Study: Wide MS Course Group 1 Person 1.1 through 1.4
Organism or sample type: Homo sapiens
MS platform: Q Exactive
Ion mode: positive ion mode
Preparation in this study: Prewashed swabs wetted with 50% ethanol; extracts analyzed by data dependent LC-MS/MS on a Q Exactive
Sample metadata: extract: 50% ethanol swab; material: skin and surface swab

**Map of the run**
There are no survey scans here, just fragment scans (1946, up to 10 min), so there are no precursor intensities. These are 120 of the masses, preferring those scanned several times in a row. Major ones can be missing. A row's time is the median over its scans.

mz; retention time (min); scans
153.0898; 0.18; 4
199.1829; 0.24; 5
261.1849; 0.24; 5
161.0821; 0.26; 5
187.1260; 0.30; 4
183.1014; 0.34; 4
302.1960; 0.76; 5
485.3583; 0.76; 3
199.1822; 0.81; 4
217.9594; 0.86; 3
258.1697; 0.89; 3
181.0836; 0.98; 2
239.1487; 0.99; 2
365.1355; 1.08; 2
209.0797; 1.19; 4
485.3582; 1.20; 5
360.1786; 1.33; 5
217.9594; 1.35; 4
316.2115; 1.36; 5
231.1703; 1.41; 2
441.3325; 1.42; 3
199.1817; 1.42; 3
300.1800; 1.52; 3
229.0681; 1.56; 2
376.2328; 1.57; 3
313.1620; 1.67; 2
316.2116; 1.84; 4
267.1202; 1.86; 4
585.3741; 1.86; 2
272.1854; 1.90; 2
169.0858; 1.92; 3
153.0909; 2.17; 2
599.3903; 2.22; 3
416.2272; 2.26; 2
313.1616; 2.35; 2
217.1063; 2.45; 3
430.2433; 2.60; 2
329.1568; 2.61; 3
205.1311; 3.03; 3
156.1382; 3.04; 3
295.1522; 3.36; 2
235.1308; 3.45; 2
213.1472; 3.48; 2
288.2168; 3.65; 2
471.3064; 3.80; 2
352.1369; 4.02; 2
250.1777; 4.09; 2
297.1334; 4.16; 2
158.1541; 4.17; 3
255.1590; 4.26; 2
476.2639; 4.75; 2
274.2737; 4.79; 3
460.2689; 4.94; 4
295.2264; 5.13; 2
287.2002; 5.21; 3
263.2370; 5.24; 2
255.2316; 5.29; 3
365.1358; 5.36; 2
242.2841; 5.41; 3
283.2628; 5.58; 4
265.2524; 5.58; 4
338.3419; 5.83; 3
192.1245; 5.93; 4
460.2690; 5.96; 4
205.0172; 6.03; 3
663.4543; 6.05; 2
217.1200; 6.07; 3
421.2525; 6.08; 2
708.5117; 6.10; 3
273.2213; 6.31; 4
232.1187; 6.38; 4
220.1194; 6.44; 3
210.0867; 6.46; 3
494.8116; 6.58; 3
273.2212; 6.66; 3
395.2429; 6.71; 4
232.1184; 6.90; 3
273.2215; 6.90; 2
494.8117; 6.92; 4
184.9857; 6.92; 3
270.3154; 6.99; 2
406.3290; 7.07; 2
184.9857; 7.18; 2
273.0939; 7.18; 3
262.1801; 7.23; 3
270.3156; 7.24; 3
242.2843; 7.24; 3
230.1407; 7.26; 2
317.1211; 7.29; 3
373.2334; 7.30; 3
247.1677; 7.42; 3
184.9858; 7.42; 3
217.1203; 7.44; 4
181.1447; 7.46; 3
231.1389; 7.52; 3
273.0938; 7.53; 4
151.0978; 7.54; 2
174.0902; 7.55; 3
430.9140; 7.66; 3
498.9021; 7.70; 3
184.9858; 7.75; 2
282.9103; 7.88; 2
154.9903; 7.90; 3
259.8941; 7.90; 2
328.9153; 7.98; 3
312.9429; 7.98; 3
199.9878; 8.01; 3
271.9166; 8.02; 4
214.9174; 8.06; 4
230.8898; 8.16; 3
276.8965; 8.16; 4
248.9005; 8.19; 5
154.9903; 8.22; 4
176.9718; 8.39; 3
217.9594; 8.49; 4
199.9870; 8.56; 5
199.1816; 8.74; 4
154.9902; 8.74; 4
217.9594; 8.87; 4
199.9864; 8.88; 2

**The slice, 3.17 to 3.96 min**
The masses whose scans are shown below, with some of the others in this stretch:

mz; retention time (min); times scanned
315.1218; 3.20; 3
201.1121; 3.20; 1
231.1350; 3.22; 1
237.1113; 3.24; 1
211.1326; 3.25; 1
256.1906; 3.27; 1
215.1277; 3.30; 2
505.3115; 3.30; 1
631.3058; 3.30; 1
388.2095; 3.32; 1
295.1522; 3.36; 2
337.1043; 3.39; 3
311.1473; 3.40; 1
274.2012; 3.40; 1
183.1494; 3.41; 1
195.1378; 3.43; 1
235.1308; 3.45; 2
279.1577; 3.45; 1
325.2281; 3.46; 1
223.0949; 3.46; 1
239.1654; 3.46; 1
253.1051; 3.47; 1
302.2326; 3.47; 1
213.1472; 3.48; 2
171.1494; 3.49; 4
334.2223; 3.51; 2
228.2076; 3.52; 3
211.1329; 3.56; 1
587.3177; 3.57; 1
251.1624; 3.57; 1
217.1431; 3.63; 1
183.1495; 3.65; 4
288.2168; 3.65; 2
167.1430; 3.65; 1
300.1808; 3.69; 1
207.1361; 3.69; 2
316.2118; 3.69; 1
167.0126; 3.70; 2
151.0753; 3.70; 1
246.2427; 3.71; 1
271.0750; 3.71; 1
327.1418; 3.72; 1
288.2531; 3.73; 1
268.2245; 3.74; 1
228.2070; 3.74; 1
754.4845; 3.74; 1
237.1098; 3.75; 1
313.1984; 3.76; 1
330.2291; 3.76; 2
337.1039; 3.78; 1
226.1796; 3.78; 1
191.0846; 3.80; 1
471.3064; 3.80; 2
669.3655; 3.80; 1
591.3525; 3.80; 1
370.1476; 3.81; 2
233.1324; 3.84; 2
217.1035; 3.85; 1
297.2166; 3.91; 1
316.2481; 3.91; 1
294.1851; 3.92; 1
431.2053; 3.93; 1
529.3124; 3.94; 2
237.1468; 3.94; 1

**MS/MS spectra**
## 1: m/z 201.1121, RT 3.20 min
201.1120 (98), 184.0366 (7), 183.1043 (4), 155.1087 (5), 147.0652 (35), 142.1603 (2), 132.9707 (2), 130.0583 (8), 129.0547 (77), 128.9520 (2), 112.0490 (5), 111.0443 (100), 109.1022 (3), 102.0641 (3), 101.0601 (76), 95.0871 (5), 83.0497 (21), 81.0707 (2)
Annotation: Composition C10H17O4+; not identified further. Estimated probability 1.00.
Fragment ions: 83.0497: C5H7O+ | 101.0601: C5H9O2+ | 111.0443: C6H7O2+ loss of C4H10O2 | 129.0547: C6H9O3+ loss of C4H8O | 147.0652: C6H11O4+ loss of C4H6 | 201.1120: C10H17O4+ (precursor)

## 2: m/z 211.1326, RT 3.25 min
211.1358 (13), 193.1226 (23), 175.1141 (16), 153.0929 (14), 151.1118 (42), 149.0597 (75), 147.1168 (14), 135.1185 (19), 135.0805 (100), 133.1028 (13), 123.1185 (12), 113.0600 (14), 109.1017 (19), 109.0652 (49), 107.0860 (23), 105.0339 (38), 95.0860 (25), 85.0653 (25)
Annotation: Composition C12H19O3+; not identified further. Estimated probability 1.00.
Fragment ions: 85.0653: C5H9O+ | 95.0860: C7H11+ | 105.0339: C7H5O+ | 107.0860: C8H11+ | 109.0652: C7H9O+ | 109.1017: C8H13+ | 113.0600: C6H9O2+ loss of C6H10O | 135.0805: C9H11O+ loss of C3H8O2 | 147.1168: C11H15+ loss of CH2O2 + H2O | 149.0597: C9H9O2+ | 151.1118: C10H15O+ loss of C2H4O2 | 193.1226: C12H17O2+ loss of H2O | 211.1358: C12H19O3+ (precursor)

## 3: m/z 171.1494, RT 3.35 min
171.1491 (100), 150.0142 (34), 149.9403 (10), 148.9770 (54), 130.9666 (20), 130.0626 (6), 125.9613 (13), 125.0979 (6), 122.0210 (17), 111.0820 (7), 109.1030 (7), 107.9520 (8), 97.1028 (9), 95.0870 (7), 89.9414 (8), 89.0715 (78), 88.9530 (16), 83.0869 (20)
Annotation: Best ion formula, uncertain: C9H19N2O+. The call may need more than this one scan.

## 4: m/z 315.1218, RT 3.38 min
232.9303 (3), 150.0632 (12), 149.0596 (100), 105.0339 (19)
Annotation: [M+H]+ of C18H18O5; best candidate, uncertain: Diethylene glycol dibenzoate, O=C(OCCOCCOC(=O)c1ccccc1)c1ccccc1. Estimated probability 0.52.
Chance of each structure for C18H18O5 [M+H]+: Diethylene glycol dibenzoate, O=C(OCCOCCOC(=O)c1ccccc1)c1ccccc1 (52%) | none of these (48%)
Fragment ions: 105.0339: C7H5O+ | 149.0596: C9H9O2+

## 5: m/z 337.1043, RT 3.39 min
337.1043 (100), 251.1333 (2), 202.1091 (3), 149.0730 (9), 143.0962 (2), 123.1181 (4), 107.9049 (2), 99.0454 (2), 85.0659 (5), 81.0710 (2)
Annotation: Composition C18H18NaO5+; not identified further. This ion alone may not settle the call.

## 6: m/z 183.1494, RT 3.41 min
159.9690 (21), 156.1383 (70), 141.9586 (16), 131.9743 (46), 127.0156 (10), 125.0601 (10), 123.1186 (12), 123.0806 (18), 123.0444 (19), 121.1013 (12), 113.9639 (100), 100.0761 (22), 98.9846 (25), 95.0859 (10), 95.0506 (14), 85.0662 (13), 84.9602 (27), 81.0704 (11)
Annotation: Best ion formula, uncertain: C10H19N2O+. The call may need more than this one scan. Much of the strong signal is not assigned to this ion.

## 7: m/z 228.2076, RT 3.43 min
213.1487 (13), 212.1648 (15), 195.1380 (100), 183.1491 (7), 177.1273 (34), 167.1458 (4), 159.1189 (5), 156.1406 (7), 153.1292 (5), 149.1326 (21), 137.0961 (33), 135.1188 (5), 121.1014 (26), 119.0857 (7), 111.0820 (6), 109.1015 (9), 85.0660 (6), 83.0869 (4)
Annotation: Best ion formula, uncertain: C12H26N3O+. The call may need more than this one scan. Much of the strong signal is not assigned to this ion.

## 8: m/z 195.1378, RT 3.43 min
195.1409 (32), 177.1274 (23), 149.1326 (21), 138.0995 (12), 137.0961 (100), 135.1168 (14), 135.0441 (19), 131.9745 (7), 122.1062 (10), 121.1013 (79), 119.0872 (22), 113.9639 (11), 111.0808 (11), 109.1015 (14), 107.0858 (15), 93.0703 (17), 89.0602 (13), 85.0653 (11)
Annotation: Composition C12H19O2+; not identified further. Estimated probability 1.00.
Fragment ions: 85.0653: C5H9O+ | 93.0703: C7H9+ | 107.0858: C8H11+ loss of C4H8O2 | 109.1015: C8H13+ loss of C4H6O2 | 111.0808: C7H11O+ loss of C5H8O | 121.1013: C9H13+ loss of C3H6O2 | 135.1168: C10H15+ loss of C2H4O2 | 137.0961: C9H13O+ loss of C3H6O | 149.1326: C11H17+ loss of CH2O2 | 177.1274: C12H17O+ loss of H2O | 195.1409: C12H19O2+ (precursor)

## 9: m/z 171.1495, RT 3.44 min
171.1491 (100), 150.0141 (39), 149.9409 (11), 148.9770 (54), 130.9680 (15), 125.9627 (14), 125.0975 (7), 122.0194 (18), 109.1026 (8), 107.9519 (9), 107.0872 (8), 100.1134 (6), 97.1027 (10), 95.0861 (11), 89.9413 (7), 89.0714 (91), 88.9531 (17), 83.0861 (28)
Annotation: C9H19N2O+; most likely C9H18N2O as [M+H]+. No structure assigned.

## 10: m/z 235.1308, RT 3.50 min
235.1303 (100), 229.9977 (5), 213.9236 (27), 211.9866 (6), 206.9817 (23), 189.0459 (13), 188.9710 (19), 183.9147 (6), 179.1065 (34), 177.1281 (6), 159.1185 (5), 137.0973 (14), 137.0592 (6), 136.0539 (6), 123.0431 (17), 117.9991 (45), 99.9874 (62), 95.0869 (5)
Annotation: Composition C12H20NaO3+; not identified further. This ion alone may not settle the call.

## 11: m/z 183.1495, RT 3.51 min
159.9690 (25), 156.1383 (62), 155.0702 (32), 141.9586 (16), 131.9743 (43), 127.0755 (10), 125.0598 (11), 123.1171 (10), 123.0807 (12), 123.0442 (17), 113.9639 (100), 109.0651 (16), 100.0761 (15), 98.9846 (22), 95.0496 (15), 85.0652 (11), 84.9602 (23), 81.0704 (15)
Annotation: Best ion formula, uncertain: C10H19N2O+. The call may need more than this one scan. Much of the strong signal is not assigned to this ion.

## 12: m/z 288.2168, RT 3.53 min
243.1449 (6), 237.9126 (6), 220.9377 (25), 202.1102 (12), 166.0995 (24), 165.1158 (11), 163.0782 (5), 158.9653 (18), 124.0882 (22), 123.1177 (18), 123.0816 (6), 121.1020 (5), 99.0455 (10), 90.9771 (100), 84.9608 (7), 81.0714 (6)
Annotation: Best ion formula, uncertain: C15H30NO4+. The call may need more than this one scan. Much of the strong signal is not assigned to this ion.

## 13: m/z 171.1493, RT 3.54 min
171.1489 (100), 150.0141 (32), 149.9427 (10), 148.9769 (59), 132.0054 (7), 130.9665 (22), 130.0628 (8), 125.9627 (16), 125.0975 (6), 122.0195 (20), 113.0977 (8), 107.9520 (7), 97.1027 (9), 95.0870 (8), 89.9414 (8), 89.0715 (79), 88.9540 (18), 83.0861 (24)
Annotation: C9H19N2O+; most likely C9H18N2O as [M+H]+. No structure assigned.

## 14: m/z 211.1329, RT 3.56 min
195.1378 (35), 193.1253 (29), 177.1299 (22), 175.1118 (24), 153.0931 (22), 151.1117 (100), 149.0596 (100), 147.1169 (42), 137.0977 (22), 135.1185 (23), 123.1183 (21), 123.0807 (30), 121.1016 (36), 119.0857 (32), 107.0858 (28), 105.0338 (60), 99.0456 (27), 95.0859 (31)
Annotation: C12H19O3+; most likely C12H18O3 as [M+H]+. No structure assigned. Estimated probability 0.89.
Fragment ions: 95.0859: C7H11+ | 105.0338: C7H5O+ | 107.0858: C8H11+ | 119.0857: C9H11+ loss of C3H8O3 | 121.1016: C9H13+ loss of C3H6O3 | 123.0807: C8H11O+ loss of C4H8O2 | 147.1169: C11H15+ loss of CH2O2 + H2O | 149.0596: C9H9O2+ | 151.1117: C10H15O+ loss of C2H4O2 | 175.1118: C12H15O+ loss of 2 H2O

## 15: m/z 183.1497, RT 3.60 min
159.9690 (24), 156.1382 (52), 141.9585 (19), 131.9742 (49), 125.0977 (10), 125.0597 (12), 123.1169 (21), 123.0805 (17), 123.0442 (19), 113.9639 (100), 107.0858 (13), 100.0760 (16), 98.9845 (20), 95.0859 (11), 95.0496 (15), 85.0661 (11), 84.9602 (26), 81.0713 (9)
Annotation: Neutral losses: HCN to 156.1382. By mass alone: 123.1169 C9H15+, 123.0805 C8H11O+, 107.0858 C8H11+, 100.0760 C5H10NO+, 95.0859 C7H11+, 95.0496 C6H7O+. No formula scored well. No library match.

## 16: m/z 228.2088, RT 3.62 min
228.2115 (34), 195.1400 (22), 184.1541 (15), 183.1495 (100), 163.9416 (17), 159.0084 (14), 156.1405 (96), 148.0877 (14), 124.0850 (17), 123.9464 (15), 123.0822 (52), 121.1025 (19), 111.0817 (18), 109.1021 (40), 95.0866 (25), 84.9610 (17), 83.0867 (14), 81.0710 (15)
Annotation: By mass alone: 109.1021 C8H13+. No formula scored well. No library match.

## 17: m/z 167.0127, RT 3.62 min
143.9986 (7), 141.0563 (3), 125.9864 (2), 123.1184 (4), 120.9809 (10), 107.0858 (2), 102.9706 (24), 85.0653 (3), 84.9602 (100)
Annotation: Reads as inorganic or metal-containing ion. Estimated probability 0.80.

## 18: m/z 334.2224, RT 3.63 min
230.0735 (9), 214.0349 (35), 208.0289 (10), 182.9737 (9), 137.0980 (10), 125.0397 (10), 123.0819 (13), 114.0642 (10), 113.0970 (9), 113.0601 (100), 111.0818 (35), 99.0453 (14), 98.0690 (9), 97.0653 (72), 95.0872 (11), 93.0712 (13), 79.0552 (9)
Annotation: Best ion formula, uncertain: C16H32NO6+. The call may need more than this one scan. Estimated probability 0.53.
Fragment ions: 79.0552: C6H7+ | 97.0653: C6H9O+ | 99.0453: C5H7O2+ | 113.0601: C6H9O2+ | 113.0970: C7H13O+

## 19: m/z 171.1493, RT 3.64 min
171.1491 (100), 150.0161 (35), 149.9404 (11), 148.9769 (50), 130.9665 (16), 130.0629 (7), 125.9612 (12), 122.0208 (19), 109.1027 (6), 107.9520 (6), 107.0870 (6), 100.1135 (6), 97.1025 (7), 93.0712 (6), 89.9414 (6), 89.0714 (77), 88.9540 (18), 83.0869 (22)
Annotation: Best ion formula, uncertain: C9H19N2O+. The call may need more than this one scan.

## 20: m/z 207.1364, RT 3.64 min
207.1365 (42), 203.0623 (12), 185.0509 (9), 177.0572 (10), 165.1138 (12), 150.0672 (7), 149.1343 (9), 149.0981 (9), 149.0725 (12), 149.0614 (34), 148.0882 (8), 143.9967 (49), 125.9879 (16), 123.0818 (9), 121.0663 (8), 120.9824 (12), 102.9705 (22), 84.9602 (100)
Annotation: Best ion formula, uncertain: C11H20NaO2+. This ion alone may not settle the call. Much of the strong signal is not assigned to this ion.

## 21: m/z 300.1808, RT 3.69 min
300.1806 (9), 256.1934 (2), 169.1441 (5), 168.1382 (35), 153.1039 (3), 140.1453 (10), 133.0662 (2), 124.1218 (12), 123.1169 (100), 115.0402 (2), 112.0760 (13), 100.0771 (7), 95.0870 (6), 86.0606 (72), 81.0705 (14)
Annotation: Composition C15H26NO5+; not identified further. Estimated probability 1.00.
Fragment ions: 81.0705: C6H9+ | 86.0606: C4H8NO+ | 112.0760: C6H10NO+ | 123.1169: C9H15+ | 168.1382: C10H18NO+ | 300.1806: C15H26NO5+ (precursor)

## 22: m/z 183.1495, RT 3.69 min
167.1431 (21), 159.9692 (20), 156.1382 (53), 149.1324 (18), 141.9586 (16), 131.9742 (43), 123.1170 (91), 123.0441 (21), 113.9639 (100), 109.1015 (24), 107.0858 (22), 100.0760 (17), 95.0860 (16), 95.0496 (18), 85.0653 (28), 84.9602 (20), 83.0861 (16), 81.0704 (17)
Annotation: Best ion formula, uncertain: C10H19N2O+. The call may need more than this one scan. Estimated probability 0.62.
Fragment ions: 81.0704: C6H9+ | 83.0861: C6H11+ | 85.0653: C5H9O+ loss of C5H10N2 | 95.0496: C6H7O+ loss of C4H12N2 | 95.0860: C7H11+ loss of C3H8N2O | 100.0760: C5H10NO+ loss of C5H9N | 107.0858: C8H11+ loss of C2H8N2O | 109.1015: C8H13+ loss of C2H6N2O | 123.1170: C9H15+ loss of CH4N2O | 156.1382: C9H18NO+ loss of HCN

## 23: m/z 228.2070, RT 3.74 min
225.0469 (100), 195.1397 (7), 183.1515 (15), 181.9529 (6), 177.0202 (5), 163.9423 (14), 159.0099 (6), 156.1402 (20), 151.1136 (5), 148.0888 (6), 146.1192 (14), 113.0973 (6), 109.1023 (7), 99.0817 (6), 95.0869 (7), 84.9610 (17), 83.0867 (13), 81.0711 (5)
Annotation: Best ion formula, uncertain: C12H26N3O+. The call may need more than this one scan.

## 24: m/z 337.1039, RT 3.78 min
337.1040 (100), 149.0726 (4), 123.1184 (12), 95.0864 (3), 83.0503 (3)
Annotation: Composition C18H18NaO5+; not identified further. This ion alone may not settle the call.

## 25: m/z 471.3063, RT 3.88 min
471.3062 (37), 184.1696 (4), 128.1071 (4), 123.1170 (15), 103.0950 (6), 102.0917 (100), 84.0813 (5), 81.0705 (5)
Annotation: Best ion formula, uncertain: C24H43N2O7+. Estimated probability 0.80.
Fragment ions: 81.0705: C6H9+ | 84.0813: C5H10N+ | 102.0917: C5H12NO+ | 123.1170: C9H15+ | 128.1071: C7H14NO+ | 184.1696: C11H22NO+ | 471.3062: C24H43N2O7+ (precursor)

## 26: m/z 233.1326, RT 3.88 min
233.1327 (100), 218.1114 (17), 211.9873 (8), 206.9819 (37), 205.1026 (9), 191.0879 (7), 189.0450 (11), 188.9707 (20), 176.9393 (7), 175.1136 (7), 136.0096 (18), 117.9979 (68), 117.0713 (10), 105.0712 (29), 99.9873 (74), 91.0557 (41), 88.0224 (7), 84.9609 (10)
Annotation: Composition C18H17+; not identified further. A better scan would help confirm this. Much of the strong signal is not assigned to this ion.

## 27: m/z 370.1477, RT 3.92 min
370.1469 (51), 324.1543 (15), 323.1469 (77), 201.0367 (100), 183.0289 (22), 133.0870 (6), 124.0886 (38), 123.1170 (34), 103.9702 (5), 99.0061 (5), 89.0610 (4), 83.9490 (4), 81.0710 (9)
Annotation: By mass alone: 123.1170 C9H15+. Candidate ion formulas, none certain: C15H25NNaO8+ 0.24. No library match.

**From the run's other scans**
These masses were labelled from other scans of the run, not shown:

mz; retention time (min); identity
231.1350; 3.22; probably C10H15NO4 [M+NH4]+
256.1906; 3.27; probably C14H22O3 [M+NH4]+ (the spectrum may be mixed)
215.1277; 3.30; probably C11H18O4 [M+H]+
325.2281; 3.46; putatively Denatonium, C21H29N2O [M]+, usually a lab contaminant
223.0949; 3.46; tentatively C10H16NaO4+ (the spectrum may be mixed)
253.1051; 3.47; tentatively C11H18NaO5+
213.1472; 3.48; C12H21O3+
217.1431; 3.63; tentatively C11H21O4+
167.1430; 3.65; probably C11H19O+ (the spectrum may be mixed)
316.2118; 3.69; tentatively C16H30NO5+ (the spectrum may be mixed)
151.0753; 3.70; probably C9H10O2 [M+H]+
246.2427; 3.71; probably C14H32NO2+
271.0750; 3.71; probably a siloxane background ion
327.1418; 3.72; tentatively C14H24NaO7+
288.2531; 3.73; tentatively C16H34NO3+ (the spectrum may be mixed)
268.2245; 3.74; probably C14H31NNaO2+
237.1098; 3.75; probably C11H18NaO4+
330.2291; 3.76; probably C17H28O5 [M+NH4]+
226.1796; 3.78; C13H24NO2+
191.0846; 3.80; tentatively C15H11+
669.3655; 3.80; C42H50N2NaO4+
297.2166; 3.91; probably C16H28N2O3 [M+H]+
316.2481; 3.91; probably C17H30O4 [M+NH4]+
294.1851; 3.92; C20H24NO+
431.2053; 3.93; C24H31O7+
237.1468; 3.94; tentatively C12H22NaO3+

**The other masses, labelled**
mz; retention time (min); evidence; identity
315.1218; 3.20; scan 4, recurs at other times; tentatively Diethylene glycol dibenzoate, C18H18O5 [M+H]+, usually a lab contaminant (perhaps background, or a peak's tail)
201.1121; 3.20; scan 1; C10H17O4+
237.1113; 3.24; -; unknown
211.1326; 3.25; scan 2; C12H19O3+
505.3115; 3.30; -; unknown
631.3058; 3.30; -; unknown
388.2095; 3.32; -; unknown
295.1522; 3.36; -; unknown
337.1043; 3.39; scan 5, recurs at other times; probably C18H18NaO5+ (perhaps background, or a peak's tail)
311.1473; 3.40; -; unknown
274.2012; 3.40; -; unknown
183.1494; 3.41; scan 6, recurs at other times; tentatively C10H19N2O+ (the spectrum may be mixed) (perhaps background, or a peak's tail)
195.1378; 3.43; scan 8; C12H19O2+
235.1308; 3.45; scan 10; probably C12H20NaO3+
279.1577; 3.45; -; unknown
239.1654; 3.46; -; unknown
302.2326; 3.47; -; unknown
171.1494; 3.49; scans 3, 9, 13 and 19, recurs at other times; probably C9H18N2O [M+H]+ (perhaps background, or a peak's tail)
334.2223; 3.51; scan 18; tentatively C16H32NO6+
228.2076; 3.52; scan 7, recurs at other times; tentatively C12H26N3O+ (the spectrum may be mixed) (perhaps background, or a peak's tail)
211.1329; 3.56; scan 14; probably C12H18O3 [M+H]+
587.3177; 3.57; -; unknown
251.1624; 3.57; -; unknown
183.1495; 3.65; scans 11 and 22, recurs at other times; tentatively C10H19N2O+ (the spectrum may be mixed) (perhaps background, or a peak's tail)
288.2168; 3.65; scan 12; tentatively C15H30NO4+ (the spectrum may be mixed)
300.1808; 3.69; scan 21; C15H26NO5+
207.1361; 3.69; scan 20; tentatively C11H20NaO2+ (the spectrum may be mixed)
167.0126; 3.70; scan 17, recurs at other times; probably an inorganic or metal-containing ion (perhaps background, or a peak's tail)
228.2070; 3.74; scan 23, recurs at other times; tentatively C12H26N3O+ (perhaps background, or a peak's tail)
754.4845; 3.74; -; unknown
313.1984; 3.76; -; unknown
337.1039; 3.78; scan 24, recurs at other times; probably C18H18NaO5+ (perhaps background, or a peak's tail)
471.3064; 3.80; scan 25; tentatively C24H43N2O7+
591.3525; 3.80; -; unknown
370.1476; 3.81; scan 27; unknown
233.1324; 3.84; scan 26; probably C18H17+ (the spectrum may be mixed)
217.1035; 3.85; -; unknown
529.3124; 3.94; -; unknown